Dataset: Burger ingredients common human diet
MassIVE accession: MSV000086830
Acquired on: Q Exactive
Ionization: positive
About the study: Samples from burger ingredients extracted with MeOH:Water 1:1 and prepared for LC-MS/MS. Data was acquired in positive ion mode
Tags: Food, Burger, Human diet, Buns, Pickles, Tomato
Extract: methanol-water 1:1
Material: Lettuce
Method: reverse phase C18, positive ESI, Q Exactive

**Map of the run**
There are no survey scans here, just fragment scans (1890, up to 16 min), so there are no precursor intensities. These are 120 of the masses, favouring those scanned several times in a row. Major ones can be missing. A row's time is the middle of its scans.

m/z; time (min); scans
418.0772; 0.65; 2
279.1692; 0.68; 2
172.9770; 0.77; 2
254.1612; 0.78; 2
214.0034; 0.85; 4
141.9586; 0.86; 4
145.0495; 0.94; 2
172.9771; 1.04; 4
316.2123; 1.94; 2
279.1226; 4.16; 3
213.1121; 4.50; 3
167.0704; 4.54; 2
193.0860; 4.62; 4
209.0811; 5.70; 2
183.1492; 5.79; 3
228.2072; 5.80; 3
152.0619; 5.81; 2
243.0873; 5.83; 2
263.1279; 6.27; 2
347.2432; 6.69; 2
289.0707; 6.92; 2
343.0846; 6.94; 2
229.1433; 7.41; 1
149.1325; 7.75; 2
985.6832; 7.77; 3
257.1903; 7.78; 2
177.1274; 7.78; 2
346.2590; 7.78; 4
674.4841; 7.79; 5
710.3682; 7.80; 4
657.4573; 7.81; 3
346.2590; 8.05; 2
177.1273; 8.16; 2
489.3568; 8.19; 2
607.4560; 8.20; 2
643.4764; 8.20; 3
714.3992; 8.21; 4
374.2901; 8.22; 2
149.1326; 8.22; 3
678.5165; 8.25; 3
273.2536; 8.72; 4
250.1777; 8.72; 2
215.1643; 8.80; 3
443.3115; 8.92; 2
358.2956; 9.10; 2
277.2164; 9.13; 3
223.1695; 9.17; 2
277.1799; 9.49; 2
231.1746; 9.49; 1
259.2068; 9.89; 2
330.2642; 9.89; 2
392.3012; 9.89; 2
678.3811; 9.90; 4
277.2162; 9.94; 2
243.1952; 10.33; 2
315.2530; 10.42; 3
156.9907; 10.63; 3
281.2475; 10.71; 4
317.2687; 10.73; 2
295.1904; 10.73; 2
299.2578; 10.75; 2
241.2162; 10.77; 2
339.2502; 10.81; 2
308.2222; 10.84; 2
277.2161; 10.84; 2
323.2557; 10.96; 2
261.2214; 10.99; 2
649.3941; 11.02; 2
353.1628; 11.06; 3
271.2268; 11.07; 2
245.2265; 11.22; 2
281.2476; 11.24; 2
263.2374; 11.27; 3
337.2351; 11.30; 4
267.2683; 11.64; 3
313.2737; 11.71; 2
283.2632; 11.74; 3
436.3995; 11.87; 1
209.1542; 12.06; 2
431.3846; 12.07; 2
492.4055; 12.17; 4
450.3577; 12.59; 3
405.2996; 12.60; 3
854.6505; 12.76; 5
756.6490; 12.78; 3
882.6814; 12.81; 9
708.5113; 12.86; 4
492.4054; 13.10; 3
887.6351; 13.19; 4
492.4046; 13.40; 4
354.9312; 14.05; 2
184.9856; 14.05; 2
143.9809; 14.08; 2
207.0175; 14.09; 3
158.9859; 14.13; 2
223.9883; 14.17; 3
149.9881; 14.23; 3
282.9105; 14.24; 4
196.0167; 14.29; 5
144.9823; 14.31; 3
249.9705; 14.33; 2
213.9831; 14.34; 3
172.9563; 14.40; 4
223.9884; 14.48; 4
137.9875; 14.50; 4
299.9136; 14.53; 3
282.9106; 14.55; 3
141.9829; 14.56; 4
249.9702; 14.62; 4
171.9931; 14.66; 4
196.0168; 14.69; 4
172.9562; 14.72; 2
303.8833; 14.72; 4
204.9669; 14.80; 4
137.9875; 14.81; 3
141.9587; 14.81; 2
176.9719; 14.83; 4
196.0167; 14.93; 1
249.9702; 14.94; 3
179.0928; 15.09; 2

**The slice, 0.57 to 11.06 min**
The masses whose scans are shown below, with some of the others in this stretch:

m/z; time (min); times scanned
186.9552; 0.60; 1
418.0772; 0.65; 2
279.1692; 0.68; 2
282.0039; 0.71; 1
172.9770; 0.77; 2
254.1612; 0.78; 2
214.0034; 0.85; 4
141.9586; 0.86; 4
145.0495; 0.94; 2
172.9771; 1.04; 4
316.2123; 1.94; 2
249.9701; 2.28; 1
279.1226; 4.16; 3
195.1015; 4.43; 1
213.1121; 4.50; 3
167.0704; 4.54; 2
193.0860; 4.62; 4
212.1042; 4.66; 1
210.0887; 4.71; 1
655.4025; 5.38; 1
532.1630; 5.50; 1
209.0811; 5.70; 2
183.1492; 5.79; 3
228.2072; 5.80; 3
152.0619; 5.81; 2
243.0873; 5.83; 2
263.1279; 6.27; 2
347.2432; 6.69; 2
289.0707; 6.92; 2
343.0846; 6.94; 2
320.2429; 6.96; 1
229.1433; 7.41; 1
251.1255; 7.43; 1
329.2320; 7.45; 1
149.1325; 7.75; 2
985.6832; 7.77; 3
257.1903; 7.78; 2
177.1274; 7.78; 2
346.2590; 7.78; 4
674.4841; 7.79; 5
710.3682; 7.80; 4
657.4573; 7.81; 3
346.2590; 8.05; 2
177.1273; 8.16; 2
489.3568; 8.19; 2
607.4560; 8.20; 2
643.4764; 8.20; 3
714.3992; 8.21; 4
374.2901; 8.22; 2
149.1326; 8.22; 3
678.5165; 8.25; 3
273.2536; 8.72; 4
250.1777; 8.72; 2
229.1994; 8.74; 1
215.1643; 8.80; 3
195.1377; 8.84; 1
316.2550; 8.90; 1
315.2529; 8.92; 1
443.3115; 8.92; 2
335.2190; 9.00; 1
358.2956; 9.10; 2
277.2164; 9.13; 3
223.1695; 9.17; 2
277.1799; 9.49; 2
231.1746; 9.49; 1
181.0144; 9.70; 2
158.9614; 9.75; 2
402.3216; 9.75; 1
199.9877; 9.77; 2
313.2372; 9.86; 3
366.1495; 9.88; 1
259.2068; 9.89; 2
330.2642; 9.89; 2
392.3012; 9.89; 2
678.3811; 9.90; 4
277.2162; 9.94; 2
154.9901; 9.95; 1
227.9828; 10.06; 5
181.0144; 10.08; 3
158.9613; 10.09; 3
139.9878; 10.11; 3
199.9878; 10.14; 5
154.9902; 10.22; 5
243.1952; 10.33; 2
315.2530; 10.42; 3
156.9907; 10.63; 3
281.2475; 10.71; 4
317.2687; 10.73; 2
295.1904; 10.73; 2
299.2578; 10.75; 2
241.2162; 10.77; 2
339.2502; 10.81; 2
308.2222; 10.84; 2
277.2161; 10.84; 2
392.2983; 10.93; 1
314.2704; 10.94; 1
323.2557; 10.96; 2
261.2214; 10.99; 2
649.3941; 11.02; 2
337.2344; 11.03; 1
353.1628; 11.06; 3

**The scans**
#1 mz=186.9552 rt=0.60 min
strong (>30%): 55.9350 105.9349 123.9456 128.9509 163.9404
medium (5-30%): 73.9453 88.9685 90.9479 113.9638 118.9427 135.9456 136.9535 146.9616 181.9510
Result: Likely inorganic or metal-containing ion. (p = 0.80)

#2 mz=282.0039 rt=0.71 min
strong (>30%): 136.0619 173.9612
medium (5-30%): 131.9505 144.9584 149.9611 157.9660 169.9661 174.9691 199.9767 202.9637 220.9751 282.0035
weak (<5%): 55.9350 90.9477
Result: Likely inorganic or metal-containing ion. (p = 0.65)

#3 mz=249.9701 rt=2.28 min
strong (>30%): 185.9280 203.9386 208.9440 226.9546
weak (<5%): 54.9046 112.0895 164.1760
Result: Likely inorganic or metal-containing ion. (p = 0.80)

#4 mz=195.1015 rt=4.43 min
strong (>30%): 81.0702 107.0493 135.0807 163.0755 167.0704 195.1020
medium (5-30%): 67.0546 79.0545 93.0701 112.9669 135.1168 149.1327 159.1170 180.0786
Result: Ion C11H15O3+, likely [M+H]+ of C11H14O3; structure open. (p = 0.83).
Chance of each structure for C11H14O3 [M+H]+: 2,6-Dimethoxy-4-(1-propenyl)phenol, CC=Cc1cc(OC)c(O)c(OC)c1, p=0.49 | none of these, p=0.51
Assigned peaks: 195.1020: C11H15O3+ precursor | 180.0786: C10H12O3+• | 167.0704: C9H11O3+ (loss of C2H4) | 163.0755: C10H11O2+ (loss of CH4O) | 135.0807: C9H11O+ (loss of C2H4O2) | 107.0493: C7H7O+ (loss of C4H8O2) | 93.0701: C7H9+ (loss of C4H6O3) | 81.0702: C6H9+ (loss of C5H6O3) | 79.0545: C6H7+ (loss of C5H8O3) | 67.0546: C5H7+ (loss of C6H8O3)

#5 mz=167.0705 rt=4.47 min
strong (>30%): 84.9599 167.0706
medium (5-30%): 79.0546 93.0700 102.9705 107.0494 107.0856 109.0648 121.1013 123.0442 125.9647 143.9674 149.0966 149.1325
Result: Composition C9H11O3+; not identified further. Possibly formed in the source.

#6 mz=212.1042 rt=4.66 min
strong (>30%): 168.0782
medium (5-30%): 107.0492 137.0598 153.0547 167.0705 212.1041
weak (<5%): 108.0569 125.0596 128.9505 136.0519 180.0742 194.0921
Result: Candidate ion formulas, none certain: C7H19NO4P+, score 0.73. If C7H19NO4P+: fragment formulas: 168.0782 C5H15NO3P+, 107.0492 C7H7O+.

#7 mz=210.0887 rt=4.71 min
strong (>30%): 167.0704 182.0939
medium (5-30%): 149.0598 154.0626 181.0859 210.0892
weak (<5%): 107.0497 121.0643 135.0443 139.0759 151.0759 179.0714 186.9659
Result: Candidate ion formulas, none certain: C7H17NO4P+, score 0.56. If C7H17NO4P+: fragments: 182.0939 C6H17NO3P+, 154.0626 C4H13NO3P+. Mass differences fit CO to 182.0939.

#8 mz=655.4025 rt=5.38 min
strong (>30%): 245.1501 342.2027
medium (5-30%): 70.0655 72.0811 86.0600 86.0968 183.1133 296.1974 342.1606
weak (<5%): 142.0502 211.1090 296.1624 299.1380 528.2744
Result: Tentative composition C31H55N6O9+. (p = 0.59).
Assigned peaks: 342.2027: C16H28N3O5+ | 342.1606: C22H20N3O+ | 296.1974: C15H26N3O3+ | 245.1501: C11H21N2O4+ | 183.1133: C9H15N2O2+ | 142.0502: C6H8NO3+ | 86.0968: C5H12N+ | 86.0600: C4H8NO+ | 72.0811: C4H10N+ | 70.0655: C4H8N+

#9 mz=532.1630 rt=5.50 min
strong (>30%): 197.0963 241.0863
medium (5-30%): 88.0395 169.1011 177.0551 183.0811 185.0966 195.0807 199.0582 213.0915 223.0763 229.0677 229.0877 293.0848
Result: Tentative composition C26H30NO9S+. (p = 0.66).
Assigned peaks: 293.0848: C15H17O4S+ | 241.0863: C15H13O3+ | 229.0677: C14H13OS+ | 223.0763: C15H11O2+ | 213.0915: C14H13O2+ | 199.0582: C13H11S+ | 197.0963: C14H13O+ | 195.0807: C14H11O+ | 185.0966: C13H13O+ | 183.0811: C13H11O+ | 177.0551: C10H9O3+ | 169.1011: C13H13+ | 88.0395: C3H6NO2+

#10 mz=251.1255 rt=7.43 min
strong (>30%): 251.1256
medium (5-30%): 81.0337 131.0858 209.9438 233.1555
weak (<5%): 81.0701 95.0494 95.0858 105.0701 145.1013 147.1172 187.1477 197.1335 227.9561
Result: Likely the lipid FA 12:2;O2 (C12H20O4, [M+Na]+). Another ion of the same compound would help confirm this. (p = 0.70).
Assigned peaks: 251.1256: C12H20NaO4+ precursor | 147.1172: C11H15+ | 145.1013: C11H13+ | 131.0858: C10H11+ | 105.0701: C8H9+ | 95.0858: C7H11+ (loss of C5H9NaO4) | 95.0494: C6H7O+ (loss of C6H13NaO3) | 81.0701: C6H9+ (loss of C6H11NaO4) | 81.0337: C5H5O+ (loss of C7H15NaO3)

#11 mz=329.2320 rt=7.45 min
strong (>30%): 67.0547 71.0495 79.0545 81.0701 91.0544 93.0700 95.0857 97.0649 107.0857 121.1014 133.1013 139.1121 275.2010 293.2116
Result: Ion C18H33O5+, likely [M+H]+ of C18H32O5; structure open. (p = 0.83).
Assigned peaks: 293.2116: C18H29O3+ (loss of 2 H2O) | 275.2010: C18H27O2+ (loss of 3 H2O) | 139.1121: C9H15O+ (loss of C9H18O4) | 133.1013: C10H13+ | 107.0857: C8H11+ | 97.0649: C6H9O+ | 95.0857: C7H11+ | 93.0700: C7H9+ | 91.0544: C7H7+ | 81.0701: C6H9+ | 79.0545: C6H7+ | 71.0495: C4H7O+ | 67.0547: C5H7+

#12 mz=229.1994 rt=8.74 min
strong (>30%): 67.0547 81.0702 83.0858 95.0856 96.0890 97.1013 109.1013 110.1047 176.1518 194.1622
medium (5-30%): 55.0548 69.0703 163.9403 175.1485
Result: Composition C13H26NO2+; not identified further. What was isolated is the M+1 isotope of that ion.

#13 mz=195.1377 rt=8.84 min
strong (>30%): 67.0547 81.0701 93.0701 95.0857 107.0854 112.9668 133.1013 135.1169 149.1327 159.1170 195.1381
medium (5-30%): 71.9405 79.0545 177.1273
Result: Composition C12H19O2+; not identified further. (p = 1.00).
Assigned peaks: 195.1381: C12H19O2+ precursor | 177.1273: C12H17O+ (loss of H2O) | 159.1170: C12H15+ (loss of 2 H2O) | 149.1327: C11H17+ (loss of CH2O2) | 135.1169: C10H15+ (loss of C2H4O2) | 133.1013: C10H13+ (loss of C2H6O2) | 107.0854: C8H11+ (loss of C4H8O2) | 95.0857: C7H11+ (loss of C5H8O2) | 93.0701: C7H9+ (loss of C5H10O2) | 81.0701: C6H9+ (loss of C6H10O2) | 79.0545: C6H7+ (loss of C6H12O2) | 67.0547: C5H7+ (loss of C7H12O2)

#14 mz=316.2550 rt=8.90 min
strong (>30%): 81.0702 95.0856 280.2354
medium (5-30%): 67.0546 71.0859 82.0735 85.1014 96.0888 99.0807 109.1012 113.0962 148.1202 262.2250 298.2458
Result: Mass differences fit H2O to 298.2458, 2 H2O to 280.2354. Fragments with one fitting formula: 113.0962 C7H13O+, 109.1012 C8H13+, 99.0807 C6H11O+, 95.0856 C7H11+, 85.1014 C6H13+, 81.0702 C6H9+, 71.0859 C5H11+, 67.0546 C5H7+.

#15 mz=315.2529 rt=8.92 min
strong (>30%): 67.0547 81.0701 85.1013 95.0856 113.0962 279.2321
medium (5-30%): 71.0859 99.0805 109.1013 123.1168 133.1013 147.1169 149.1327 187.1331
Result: Ion C18H35O4+, likely [M+H]+ of C18H34O4; structure open. (p = 0.93). Class: Fatty Acyls.
Assigned peaks: 279.2321: C18H31O2+ (loss of 2 H2O) | 187.1331: C10H19O3+ (loss of C8H16O) | 149.1327: C11H17+ | 147.1169: C11H15+ | 133.1013: C10H13+ | 123.1168: C9H15+ (loss of C9H20O4) | 113.0962: C7H13O+ | 109.1013: C8H13+ | 99.0805: C6H11O+ | 95.0856: C7H11+ | 85.1013: C6H13+ | 81.0701: C6H9+ | 71.0859: C5H11+ | 67.0547: C5H7+

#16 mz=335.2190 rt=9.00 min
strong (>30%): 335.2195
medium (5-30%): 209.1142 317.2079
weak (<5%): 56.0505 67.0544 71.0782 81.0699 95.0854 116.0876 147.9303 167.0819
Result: Tentative composition C18H32NaO4+.

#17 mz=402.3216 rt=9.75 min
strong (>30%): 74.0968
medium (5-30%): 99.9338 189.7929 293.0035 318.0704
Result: Tentative composition C22H44NO5+. (p = 0.81).
Assigned peaks: 74.0968: C4H12N+

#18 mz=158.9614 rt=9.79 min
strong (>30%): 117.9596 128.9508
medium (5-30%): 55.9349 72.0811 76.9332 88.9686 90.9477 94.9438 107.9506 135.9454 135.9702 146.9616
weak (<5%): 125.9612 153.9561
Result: Likely salt cluster ion. (p = 0.80)

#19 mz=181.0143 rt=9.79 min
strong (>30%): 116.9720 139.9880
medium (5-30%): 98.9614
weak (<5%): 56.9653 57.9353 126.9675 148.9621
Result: Likely inorganic or metal-containing ion. (p = 0.80)

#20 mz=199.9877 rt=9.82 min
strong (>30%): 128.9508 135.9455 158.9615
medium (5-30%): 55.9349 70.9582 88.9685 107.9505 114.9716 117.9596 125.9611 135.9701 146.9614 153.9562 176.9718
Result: Likely inorganic or metal-containing ion. (p = 0.80)

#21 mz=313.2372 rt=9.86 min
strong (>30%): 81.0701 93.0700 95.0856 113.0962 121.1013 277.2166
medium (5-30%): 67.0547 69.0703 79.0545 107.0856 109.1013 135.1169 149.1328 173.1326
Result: Tentatively the lipid FA 18:1;O3 (C18H34O5, [M+H-H2O]+). (p = 0.51).
Assigned peaks: 277.2166: C18H29O2+ (loss of 2 H2O) | 149.1328: C11H17+ (loss of C7H16O4) | 135.1169: C10H15+ (loss of C8H18O4) | 113.0962: C7H13O+ | 109.1013: C8H13+ | 107.0856: C8H11+ | 95.0856: C7H11+ | 93.0700: C7H9+ | 81.0701: C6H9+ | 79.0545: C6H7+ | 69.0703: C5H9+ | 67.0547: C5H7+

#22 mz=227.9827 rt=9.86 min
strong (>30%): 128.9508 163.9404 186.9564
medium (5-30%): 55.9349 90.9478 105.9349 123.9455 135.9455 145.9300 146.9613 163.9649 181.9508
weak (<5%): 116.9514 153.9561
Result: Likely inorganic or metal-containing ion. (p = 0.80)

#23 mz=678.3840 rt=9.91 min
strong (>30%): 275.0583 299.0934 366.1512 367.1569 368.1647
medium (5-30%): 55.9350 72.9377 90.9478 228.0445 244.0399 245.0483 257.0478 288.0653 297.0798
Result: Candidate ion formulas, none certain: C36H56NO11+, score 0.40.

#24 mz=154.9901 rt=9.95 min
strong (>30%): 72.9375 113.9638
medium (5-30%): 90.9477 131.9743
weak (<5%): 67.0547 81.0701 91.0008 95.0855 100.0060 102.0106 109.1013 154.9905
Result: Likely inorganic or metal-containing ion. (p = 0.80)

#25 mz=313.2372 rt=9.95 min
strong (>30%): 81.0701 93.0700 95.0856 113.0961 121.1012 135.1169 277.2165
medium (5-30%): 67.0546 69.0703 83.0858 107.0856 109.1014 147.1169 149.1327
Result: Tentatively the lipid FA 18:1;O3 (C18H34O5, [M+H-H2O]+). (p = 0.51).
Assigned peaks: 277.2165: C18H29O2+ (loss of 2 H2O) | 149.1327: C11H17+ (loss of C7H16O4) | 147.1169: C11H15+ | 135.1169: C10H15+ (loss of C8H18O4) | 113.0961: C7H13O+ | 109.1014: C8H13+ | 107.0856: C8H11+ | 95.0856: C7H11+ | 93.0700: C7H9+ | 83.0858: C6H11+ | 81.0701: C6H9+ | 69.0703: C5H9+ | 67.0546: C5H7+

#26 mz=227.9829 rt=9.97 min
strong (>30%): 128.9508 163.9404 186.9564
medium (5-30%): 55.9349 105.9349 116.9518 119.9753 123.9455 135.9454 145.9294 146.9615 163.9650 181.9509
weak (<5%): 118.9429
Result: Likely inorganic or metal-containing ion. (p = 0.80)

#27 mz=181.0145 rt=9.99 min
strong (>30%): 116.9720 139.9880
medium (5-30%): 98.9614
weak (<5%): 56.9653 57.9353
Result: Likely inorganic or metal-containing ion. (p = 0.80)

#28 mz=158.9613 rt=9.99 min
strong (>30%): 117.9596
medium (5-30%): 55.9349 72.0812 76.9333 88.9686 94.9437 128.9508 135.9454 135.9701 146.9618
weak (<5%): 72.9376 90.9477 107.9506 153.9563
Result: Likely salt cluster ion. (p = 0.80)

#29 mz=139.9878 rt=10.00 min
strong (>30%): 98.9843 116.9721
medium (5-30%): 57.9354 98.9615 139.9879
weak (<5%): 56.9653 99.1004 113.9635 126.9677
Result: Likely inorganic or metal-containing ion. (p = 0.80)

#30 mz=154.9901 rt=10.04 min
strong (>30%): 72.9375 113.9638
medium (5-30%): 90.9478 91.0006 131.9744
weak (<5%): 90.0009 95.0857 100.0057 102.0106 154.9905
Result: Likely inorganic or metal-containing ion. (p = 0.80)

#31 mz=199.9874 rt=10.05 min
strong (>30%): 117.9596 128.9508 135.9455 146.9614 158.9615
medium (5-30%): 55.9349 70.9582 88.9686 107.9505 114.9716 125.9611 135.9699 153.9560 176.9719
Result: Likely inorganic or metal-containing ion. (p = 0.80)

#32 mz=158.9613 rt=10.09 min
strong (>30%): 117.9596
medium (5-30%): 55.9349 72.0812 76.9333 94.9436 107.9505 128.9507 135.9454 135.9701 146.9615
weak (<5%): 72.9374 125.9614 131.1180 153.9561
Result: Likely salt cluster ion. (p = 0.80)

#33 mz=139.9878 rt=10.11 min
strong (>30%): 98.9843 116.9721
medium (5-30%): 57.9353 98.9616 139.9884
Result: Likely inorganic or metal-containing ion. (p = 0.80)

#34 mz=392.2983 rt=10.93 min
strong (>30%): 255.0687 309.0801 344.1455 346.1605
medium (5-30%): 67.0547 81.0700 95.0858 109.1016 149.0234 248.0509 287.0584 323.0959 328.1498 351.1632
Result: Fragments with one fitting formula: 109.1016 C8H13+, 95.0858 C7H11+, 81.0700 C6H9+, 67.0547 C5H7+.

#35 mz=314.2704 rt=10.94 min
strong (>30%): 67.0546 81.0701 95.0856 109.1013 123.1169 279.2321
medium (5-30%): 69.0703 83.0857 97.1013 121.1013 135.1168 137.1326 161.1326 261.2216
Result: Tentatively the lipid FA 18:2;O (C18H32O3, [M+NH4]+). (p = 0.65).
Assigned peaks: 279.2321: C18H31O2+ (loss of H2O + NH3) | 261.2216: C18H29O+ (loss of 2 H2O + NH3) | 161.1326: C12H17+ | 137.1326: C10H17+ (loss of C8H19NO3) | 135.1168: C10H15+ | 123.1169: C9H15+ (loss of C9H21NO3) | 109.1013: C8H13+ | 97.1013: C7H13+ | 95.0856: C7H11+ | 83.0857: C6H11+ | 81.0701: C6H9+ | 69.0703: C5H9+ | 67.0546: C5H7+

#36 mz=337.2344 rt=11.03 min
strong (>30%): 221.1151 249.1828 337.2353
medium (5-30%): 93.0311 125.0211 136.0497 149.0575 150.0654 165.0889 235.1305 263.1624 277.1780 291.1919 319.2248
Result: Tentative composition C18H34NaO4+. A better scan would help confirm this. (p = 0.74).
Assigned peaks: 337.2353: C18H34NaO4+ precursor | 319.2248: C18H32NaO3+ (loss of H2O) | 277.1780: C15H26NaO3+ (loss of C3H8O) | 263.1624: C14H24NaO3+ (loss of C4H10O) | 249.1828: C14H26NaO2+ (loss of C4H8O2) | 235.1305: C12H20NaO3+ (loss of C6H14O) | 221.1151: C11H18NaO3+ (loss of C7H16O) | 165.0889: C8H14NaO2+ (loss of C10H20O2) | 149.0575: C7H10NaO2+ (loss of C11H24O2) | 125.0211: C4H6NaO3+ | 93.0311: C4H6NaO+

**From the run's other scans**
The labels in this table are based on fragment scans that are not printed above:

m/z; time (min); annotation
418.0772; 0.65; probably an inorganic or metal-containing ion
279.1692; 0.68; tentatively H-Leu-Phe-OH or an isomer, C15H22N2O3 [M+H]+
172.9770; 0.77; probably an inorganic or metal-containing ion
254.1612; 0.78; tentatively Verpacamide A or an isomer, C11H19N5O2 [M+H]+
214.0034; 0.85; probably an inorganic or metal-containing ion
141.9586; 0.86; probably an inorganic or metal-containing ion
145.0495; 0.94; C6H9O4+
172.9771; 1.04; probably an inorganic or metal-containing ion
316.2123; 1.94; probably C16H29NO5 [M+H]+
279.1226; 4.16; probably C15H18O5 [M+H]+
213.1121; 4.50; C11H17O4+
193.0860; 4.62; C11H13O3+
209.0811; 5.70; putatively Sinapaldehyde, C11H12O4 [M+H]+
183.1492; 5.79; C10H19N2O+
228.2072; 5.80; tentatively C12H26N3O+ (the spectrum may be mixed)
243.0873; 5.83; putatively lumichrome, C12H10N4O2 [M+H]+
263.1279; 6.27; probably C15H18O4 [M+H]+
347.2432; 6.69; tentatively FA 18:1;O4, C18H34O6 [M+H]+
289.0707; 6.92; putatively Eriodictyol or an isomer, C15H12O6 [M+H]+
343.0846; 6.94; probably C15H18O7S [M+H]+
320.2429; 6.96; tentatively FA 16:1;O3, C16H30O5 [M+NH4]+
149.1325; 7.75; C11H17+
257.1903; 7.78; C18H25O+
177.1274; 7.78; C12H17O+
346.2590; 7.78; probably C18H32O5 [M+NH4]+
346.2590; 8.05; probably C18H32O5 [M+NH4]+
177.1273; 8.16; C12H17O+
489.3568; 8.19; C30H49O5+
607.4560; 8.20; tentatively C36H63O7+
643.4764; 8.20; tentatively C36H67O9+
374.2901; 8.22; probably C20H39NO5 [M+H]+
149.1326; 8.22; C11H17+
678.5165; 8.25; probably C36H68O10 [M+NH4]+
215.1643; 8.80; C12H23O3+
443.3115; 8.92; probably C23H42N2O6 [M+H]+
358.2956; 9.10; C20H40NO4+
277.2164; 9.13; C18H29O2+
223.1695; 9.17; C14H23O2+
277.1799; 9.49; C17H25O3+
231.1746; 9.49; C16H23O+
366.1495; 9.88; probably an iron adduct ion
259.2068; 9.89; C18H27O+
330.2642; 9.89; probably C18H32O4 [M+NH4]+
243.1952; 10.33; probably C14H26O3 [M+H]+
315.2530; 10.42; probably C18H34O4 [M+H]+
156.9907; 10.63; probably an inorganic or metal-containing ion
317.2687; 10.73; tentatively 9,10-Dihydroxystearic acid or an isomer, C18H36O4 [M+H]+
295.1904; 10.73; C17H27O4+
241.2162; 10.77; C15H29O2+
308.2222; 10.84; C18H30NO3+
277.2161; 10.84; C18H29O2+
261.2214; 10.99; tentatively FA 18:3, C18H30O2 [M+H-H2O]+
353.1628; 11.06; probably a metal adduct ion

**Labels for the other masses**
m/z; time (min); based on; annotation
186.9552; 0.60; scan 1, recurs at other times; probably an inorganic or metal-containing ion (perhaps background, or a peak's tail)
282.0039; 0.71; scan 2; probably an inorganic or metal-containing ion
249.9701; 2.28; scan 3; probably an inorganic or metal-containing ion
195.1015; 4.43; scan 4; probably C11H14O3 [M+H]+
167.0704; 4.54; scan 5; probably C9H11O3+
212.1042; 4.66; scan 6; not assigned
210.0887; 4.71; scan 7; not assigned
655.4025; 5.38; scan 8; tentatively C31H55N6O9+
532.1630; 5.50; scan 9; tentatively C26H30NO9S+
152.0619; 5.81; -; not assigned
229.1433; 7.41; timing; probably [M+H]+ of the molecule that gives 251.1255 (likely FA 12:2;O2)
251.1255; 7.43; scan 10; likely FA 12:2;O2, C12H20O4 [M+Na]+
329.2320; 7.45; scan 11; probably C18H32O5 [M+H]+
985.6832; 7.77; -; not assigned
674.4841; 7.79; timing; probably [2M+NH4]+ of the molecule that gives 346.2590 (C18H32O5)
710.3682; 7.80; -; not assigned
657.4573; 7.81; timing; probably [2M+H]+ of the molecule that gives 346.2590 (C18H32O5)
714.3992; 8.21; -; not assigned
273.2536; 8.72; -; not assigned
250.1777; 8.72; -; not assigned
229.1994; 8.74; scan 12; perhaps an isotope peak of C13H26NO2+
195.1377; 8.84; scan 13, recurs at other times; C12H19O2+ (perhaps background, or a peak's tail)
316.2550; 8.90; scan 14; not assigned
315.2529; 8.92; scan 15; probably C18H34O4 [M+H]+
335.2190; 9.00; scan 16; tentatively C18H32NaO4+
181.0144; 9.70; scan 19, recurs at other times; probably an inorganic or metal-containing ion (perhaps background, or a peak's tail)
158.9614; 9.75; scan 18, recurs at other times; probably a salt cluster ion (perhaps background, or a peak's tail)
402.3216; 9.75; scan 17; tentatively C22H44NO5+
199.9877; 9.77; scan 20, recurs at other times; probably an inorganic or metal-containing ion (perhaps background, or a peak's tail)
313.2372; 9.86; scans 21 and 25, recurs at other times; tentatively FA 18:1;O3, C18H34O5 [M+H-H2O]+ (perhaps background, or a peak's tail)
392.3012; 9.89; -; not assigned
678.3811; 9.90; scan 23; not assigned
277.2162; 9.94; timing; probably [M+H-2H2O]+ of the molecule that gives 330.2642 (C18H32O4)
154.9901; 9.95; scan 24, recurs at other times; probably an inorganic or metal-containing ion (perhaps background, or a peak's tail)
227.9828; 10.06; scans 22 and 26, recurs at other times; probably an inorganic or metal-containing ion (perhaps background, or a peak's tail)
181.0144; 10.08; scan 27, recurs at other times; probably an inorganic or metal-containing ion (perhaps background, or a peak's tail)
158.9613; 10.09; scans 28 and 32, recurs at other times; probably a salt cluster ion (perhaps background, or a peak's tail)
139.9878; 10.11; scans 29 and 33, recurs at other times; probably an inorganic or metal-containing ion (perhaps background, or a peak's tail)
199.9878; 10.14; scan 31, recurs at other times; probably an inorganic or metal-containing ion (perhaps background, or a peak's tail)
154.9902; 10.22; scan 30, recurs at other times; probably an inorganic or metal-containing ion (perhaps background, or a peak's tail)
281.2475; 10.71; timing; probably [M+H-2H2O]+ of the molecule that gives 317.2687 (tentatively 9,10-Dihydroxystearic acid or an isomer)
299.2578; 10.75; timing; probably [M+H-H2O]+ of the molecule that gives 317.2687 (tentatively 9,10-Dihydroxystearic acid or an isomer)
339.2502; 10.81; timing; probably [M+Na]+ of the molecule that gives 317.2687 (tentatively 9,10-Dihydroxystearic acid or an isomer)
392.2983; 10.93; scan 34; not assigned
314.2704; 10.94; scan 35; tentatively FA 18:2;O, C18H32O3 [M+NH4]+
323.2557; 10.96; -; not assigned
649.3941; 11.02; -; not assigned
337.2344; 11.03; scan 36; tentatively C18H34NaO4+

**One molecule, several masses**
- At 7.43 min, 2 masses probably come from one molecule, likely FA 12:2;O2 (C12H20O4): 251.1255 [M+Na]+ and 229.1433 [M+H]+.
- At 7.78 min, 3 masses probably come from one molecule, C18H32O5: 346.2590 [M+NH4]+, 657.4573 [2M+H]+ and 674.4841 [2M+NH4]+.
- At 9.89 min, 2 masses probably come from one molecule, C18H32O4: 330.2642 [M+NH4]+ and 277.2162 [M+H-2H2O]+.
- At 10.73 min, 4 masses probably come from one molecule, tentatively 9,10-Dihydroxystearic acid or an isomer (C18H36O4): 317.2687 [M+H]+, 339.2502 [M+Na]+, 299.2578 [M+H-H2O]+ and 281.2475 [M+H-2H2O]+.